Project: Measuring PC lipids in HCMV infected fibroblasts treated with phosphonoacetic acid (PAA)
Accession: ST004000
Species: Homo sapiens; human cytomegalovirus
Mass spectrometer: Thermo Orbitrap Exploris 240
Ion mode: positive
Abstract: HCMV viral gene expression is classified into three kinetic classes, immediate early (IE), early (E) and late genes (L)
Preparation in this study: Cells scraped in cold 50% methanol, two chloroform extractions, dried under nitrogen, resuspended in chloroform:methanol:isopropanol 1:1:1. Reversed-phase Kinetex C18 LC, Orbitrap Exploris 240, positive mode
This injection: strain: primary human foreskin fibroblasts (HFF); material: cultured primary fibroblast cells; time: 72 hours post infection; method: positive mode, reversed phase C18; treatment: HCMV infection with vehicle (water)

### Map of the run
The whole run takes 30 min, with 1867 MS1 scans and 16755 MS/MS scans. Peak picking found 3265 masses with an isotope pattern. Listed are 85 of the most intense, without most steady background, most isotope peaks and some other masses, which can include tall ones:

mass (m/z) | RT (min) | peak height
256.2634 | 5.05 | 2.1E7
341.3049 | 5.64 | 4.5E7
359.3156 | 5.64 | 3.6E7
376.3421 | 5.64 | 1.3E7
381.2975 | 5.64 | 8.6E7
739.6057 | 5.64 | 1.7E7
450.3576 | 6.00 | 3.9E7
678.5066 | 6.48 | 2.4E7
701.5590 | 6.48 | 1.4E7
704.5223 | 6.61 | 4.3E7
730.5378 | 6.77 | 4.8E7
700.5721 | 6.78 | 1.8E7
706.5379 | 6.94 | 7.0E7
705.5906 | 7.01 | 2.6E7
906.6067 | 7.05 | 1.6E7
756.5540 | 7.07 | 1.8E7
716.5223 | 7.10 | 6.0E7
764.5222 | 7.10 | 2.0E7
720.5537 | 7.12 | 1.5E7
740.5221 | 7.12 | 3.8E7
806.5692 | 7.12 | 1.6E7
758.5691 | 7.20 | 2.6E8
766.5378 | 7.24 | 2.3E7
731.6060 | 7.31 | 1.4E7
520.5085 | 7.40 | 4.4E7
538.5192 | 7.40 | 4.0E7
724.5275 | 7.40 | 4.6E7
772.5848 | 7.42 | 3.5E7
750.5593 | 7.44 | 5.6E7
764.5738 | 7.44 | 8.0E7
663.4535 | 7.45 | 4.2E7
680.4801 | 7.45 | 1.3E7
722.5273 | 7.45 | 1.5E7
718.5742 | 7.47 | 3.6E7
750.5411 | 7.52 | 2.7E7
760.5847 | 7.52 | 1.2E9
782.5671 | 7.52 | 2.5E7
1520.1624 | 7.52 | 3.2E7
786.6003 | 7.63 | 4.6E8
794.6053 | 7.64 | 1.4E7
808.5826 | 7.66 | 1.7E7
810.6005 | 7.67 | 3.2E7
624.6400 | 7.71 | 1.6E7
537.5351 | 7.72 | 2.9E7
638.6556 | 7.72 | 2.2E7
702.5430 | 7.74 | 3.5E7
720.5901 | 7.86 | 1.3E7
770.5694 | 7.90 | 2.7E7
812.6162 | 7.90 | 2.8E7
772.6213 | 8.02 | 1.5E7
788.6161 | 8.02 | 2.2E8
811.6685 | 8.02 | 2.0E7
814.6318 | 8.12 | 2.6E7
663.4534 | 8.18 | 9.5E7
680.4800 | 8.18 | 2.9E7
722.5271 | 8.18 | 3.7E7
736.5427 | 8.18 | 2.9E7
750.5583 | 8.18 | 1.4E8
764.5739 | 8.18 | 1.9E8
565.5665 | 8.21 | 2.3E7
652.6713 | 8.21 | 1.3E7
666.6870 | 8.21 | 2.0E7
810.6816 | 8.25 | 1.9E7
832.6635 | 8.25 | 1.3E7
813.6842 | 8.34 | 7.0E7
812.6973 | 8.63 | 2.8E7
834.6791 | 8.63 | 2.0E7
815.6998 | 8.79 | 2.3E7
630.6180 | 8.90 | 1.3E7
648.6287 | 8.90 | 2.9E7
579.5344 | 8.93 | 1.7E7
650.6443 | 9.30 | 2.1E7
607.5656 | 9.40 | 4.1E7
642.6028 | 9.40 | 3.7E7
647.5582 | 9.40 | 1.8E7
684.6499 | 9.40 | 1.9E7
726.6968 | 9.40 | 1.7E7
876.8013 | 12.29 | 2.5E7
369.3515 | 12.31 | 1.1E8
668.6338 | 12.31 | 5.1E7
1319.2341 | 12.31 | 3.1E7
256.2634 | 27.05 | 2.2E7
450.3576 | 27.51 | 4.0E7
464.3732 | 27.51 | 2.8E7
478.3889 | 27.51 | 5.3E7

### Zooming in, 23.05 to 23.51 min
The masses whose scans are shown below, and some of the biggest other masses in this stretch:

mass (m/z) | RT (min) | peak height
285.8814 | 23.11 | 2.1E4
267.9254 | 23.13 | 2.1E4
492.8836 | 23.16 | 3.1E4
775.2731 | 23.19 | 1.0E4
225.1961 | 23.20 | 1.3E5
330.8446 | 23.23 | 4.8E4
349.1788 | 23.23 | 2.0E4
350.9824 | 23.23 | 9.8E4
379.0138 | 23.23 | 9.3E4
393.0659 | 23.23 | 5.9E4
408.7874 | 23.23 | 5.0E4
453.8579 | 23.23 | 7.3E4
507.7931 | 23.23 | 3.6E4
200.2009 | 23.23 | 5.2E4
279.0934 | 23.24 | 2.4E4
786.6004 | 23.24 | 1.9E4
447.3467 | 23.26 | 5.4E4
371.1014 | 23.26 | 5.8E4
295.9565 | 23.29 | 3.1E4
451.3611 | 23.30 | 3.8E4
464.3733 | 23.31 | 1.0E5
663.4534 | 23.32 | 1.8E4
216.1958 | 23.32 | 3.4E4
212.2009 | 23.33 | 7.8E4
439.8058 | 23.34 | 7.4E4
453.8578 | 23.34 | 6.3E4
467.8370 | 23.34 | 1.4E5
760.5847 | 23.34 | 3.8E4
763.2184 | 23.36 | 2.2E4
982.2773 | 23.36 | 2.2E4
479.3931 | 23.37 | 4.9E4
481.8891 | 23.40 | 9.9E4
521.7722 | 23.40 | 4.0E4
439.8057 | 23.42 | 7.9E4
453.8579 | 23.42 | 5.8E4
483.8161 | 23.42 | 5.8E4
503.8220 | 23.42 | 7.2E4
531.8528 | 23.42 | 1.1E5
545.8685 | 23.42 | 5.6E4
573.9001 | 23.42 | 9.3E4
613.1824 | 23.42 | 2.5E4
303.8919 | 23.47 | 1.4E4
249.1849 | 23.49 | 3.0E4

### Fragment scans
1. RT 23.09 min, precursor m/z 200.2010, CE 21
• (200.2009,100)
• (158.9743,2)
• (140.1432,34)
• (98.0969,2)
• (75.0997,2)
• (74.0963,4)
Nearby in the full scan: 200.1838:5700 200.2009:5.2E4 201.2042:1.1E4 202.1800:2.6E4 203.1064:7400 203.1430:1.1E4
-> Ion formula C12H26NO+; adduct and structure open. Estimated probability 1.00.
Assigned peaks: 74.0963: C4H12N+ | 98.0969: C6H12N+ | 140.1432: C9H18N+ | 200.2009: precursor

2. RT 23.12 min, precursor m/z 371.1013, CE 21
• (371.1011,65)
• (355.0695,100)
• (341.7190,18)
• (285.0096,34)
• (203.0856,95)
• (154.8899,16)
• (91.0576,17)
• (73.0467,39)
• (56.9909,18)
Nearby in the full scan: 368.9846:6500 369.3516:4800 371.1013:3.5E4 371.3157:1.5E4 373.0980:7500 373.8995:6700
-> Likely siloxane background ion. Estimated probability 0.95.

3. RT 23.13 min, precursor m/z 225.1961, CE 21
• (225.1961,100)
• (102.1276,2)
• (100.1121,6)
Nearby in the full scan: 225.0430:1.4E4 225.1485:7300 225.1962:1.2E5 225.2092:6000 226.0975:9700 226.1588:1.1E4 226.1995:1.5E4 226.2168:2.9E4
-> Best structure, with high confidence: Dicyclohexylurea, O=C(NC1CCCCC1)NC1CCCCC1 (C13H24N2O, [M+H]+). Estimated probability 0.91. Likely class: Organic carbonic acids and derivatives.
Chance of each structure for C13H24N2O [M+H]+: Dicyclohexylurea, O=C(NC1CCCCC1)NC1CCCCC1 (0.91) | something else (0.09)
Assigned peaks: 100.1121: C6H14N+ (*NC1CCCCC1) | 102.1276: C6H16N+ | 225.1961: precursor

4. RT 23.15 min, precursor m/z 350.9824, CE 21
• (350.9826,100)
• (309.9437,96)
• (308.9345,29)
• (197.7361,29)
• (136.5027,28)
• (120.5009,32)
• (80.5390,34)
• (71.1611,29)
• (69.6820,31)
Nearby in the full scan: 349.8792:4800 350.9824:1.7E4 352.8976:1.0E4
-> Likely inorganic or metal-containing ion. This scan alone may not settle the call. Estimated probability 0.78.

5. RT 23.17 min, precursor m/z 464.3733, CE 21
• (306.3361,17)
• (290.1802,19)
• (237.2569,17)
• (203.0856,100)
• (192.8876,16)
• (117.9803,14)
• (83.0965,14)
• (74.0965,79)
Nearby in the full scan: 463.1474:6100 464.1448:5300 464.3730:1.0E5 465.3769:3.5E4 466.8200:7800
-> Ion formula probably C28H50NO4+.

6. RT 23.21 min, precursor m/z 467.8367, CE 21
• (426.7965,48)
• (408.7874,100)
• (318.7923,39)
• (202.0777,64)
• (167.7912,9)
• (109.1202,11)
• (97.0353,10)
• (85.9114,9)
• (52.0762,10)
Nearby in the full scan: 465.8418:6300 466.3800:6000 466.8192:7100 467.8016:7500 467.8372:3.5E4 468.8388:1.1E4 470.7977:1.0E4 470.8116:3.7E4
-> Likely inorganic or metal-containing ion. Estimated probability 0.80.

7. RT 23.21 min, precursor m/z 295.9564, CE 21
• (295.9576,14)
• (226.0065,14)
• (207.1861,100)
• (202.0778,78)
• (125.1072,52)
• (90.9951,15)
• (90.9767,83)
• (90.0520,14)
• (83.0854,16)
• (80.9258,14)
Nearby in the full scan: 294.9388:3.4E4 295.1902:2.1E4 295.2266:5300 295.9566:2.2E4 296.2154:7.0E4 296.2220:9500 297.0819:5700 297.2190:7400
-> Unassigned. The spectrum may be mixed.

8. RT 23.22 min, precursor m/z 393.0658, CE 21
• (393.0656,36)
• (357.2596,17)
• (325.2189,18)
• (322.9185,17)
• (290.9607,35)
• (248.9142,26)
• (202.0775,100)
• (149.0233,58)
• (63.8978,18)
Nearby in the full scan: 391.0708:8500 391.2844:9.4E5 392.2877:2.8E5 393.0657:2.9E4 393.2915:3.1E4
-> Candidate ion formulas, none certain: C20H19Cl2O4+ 0.11. The spectrum may be mixed.

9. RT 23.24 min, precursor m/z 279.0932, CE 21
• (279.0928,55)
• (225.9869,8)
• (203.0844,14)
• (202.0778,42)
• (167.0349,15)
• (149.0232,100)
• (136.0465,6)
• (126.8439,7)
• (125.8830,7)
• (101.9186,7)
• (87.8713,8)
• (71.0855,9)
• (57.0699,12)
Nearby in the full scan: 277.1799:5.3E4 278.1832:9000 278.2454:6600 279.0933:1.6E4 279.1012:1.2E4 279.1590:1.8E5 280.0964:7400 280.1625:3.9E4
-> No confident match or formula. The spectrum may be mixed.

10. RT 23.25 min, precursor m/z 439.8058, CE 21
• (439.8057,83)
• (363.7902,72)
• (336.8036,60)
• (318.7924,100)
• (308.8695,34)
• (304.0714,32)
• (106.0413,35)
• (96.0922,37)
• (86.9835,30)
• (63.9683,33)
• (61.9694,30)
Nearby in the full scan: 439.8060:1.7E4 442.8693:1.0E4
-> Likely inorganic or metal-containing ion. Estimated probability 0.65.

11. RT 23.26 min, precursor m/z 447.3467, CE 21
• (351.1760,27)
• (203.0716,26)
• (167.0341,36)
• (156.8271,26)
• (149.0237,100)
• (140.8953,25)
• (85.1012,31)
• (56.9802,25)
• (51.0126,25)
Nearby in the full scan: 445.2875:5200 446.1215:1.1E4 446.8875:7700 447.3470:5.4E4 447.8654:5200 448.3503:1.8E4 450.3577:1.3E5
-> [M+H]+ of C28H46O4; a weak lead is CC(C)C(C)OC(=O)CC(C)C1CCC2C3C(O)CC4CC(=O)CCC4(C)C3CCC12C or something close to it. Estimated probability 0.69. Likely class: Benzene and substituted derivatives.
Assigned peaks: 85.1012: C6H13+ | 149.0237: C8H5O3+ | 167.0341: C8H7O4+

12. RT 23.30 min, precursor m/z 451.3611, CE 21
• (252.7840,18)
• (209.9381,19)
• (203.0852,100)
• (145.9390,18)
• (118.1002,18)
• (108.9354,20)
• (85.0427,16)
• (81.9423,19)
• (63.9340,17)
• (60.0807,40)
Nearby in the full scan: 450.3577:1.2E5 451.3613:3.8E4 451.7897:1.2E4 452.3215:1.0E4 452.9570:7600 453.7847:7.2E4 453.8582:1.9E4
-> Ion formula probably C27H48NO4+. What was isolated is the M+1 isotope of that ion.

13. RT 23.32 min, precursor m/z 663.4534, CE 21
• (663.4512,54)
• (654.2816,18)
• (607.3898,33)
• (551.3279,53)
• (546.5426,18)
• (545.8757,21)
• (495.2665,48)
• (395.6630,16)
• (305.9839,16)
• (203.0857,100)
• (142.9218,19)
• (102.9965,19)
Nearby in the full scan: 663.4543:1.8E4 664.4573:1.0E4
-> Likely Tris(2,4-di-tert-butylphenyl)phosphate, CC(C)(C)c1ccc(OP(=O)(Oc2ccc(C(C)(C)C)cc2C(C)(C)C)Oc2ccc(C(C)(C)C)cc2C(C)(C)C)c(C(C)(C)C)c1 or a close isomer (C42H63O4P, [M+H]+). Estimated probability 0.73.
Chance of each structure for C42H63O4P [M+H]+: Tris(2,4-di-tert-butylphenyl)phosphate, CC(C)(C)c1ccc(OP(=O)(Oc2ccc(C(C)(C)C)cc2C(C)(C)C)Oc2ccc(C(C)(C)C)cc2C(C)(C)C)c(C(C)(C)C)c1 (0.43) | tris(3,5-ditert-butylphenyl) phosphate, CC(C)(C)c1cc(OP(=O)(Oc2cc(C(C)(C)C)cc(C(C)(C)C)c2)Oc2cc(C(C)(C)C)cc(C(C)(C)C)c2)cc(C(C)(C)C)c1 (0.07) | tris(2,4-dibutylphenyl) phosphate, CCCCc1ccc(OP(=O)(Oc2ccc(CCCC)cc2CCCC)Oc2ccc(CCCC)cc2CCCC)c(CCCC)c1 (0.05) | tris(2,6-ditert-butylphenyl) phosphate, CC(C)(C)c1cccc(C(C)(C)C)c1OP(=O)(Oc1c(C(C)(C)C)cccc1C(C)(C)C)Oc1c(C(C)(C)C)cccc1C(C)(C)C (0.04) | tris[3,5-di(butan-2-yl)phenyl] phosphate, CCC(C)c1cc(OP(=O)(Oc2cc(C(C)CC)cc(C(C)CC)c2)Oc2cc(C(C)CC)cc(C(C)CC)c2)cc(C(C)CC)c1 (0.04) | something else (0.37)
Assigned peaks: 203.0857: C16H11+ | 495.2665: C30H40O4P+ | 551.3279: C34H48O4P+ | 607.3898: C38H56O4P+ | 663.4512: precursor

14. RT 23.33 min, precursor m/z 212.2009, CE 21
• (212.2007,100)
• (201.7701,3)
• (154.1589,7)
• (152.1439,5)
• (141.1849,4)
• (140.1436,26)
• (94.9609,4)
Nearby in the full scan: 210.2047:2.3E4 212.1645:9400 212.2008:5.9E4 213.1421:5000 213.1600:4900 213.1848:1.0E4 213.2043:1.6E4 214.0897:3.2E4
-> Ion formula C13H26NO+; adduct and structure open. Estimated probability 0.98.
Assigned peaks: 140.1436: C9H18N+ | 152.1439: C10H18N+ | 154.1589: C10H20N+ | 212.2007: precursor

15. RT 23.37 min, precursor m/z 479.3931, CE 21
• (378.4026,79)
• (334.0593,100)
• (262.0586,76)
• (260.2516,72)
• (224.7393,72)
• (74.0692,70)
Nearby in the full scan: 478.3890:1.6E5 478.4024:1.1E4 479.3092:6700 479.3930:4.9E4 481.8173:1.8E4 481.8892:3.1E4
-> Ion formula probably C29H52NO4+. What was isolated is the M+1 isotope of that ion.

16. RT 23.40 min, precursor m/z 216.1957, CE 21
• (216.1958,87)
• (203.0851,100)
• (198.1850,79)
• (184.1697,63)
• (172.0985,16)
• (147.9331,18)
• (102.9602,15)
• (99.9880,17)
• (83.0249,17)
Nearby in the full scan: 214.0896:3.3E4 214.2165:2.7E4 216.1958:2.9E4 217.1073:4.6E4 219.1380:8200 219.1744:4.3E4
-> Ion formula C12H26NO2+; adduct and structure open. This scan alone may not settle the call.

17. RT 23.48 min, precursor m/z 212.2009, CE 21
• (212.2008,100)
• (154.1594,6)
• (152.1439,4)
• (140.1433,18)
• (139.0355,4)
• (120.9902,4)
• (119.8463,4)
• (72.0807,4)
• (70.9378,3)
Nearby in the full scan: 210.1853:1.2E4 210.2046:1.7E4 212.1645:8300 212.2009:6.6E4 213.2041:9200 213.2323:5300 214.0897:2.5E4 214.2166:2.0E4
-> Ion formula C13H26NO+; adduct and structure open. Estimated probability 0.92.
Assigned peaks: 72.0807: C4H10N+ | 140.1433: C9H18N+ | 152.1439: C10H18N+ | 154.1594: C10H20N+ | 212.2008: precursor

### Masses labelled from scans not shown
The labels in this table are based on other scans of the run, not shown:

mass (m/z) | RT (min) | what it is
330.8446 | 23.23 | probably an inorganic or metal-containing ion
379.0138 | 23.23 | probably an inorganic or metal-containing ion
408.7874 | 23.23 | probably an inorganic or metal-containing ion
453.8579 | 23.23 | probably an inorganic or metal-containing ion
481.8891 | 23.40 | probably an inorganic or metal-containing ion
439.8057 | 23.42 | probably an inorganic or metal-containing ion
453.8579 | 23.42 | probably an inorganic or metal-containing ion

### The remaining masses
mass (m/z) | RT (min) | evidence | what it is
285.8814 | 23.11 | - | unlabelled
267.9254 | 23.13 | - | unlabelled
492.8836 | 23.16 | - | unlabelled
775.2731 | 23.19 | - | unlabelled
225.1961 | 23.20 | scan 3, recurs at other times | Dicyclohexylurea, C13H24N2O [M+H]+, usually a lab contaminant (perhaps background, or a peak's tail)
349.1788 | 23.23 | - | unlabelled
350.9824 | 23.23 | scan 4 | probably an inorganic or metal-containing ion
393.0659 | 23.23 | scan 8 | unlabelled
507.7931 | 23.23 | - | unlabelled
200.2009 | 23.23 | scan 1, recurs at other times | C12H26NO+ (perhaps background, or a peak's tail)
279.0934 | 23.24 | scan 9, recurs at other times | unlabelled (perhaps background, or a peak's tail)
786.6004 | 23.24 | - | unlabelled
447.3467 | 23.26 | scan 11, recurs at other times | tentatively CC(C)C(C)OC(=O)CC(C)C1CCC2C3C(O)CC4CC(=O)CCC4(C)C3CCC12C or an isomer, C28H46O4 [M+H]+ (perhaps background, or a peak's tail)
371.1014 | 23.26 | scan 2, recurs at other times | probably a siloxane background ion (perhaps background, or a peak's tail)
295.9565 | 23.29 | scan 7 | unlabelled
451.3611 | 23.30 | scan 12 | perhaps an isotope peak of C27H48NO4+
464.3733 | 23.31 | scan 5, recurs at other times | tentatively C28H50NO4+ (perhaps background, or a peak's tail)
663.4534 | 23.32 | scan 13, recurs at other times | likely Tris(2,4-di-tert-butylphenyl)phosphate or an isomer, C42H63O4P [M+H]+, usually a lab contaminant (perhaps background, or a peak's tail)
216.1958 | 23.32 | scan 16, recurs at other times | probably C12H26NO2+ (perhaps background, or a peak's tail)
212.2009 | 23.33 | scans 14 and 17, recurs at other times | C13H26NO+ (perhaps background, or a peak's tail)
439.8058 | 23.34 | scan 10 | probably an inorganic or metal-containing ion
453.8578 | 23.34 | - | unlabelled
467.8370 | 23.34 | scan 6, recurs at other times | probably an inorganic or metal-containing ion (perhaps background, or a peak's tail)
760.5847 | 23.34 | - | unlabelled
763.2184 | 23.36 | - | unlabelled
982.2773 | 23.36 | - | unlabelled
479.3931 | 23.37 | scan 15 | perhaps an isotope peak of C29H52NO4+
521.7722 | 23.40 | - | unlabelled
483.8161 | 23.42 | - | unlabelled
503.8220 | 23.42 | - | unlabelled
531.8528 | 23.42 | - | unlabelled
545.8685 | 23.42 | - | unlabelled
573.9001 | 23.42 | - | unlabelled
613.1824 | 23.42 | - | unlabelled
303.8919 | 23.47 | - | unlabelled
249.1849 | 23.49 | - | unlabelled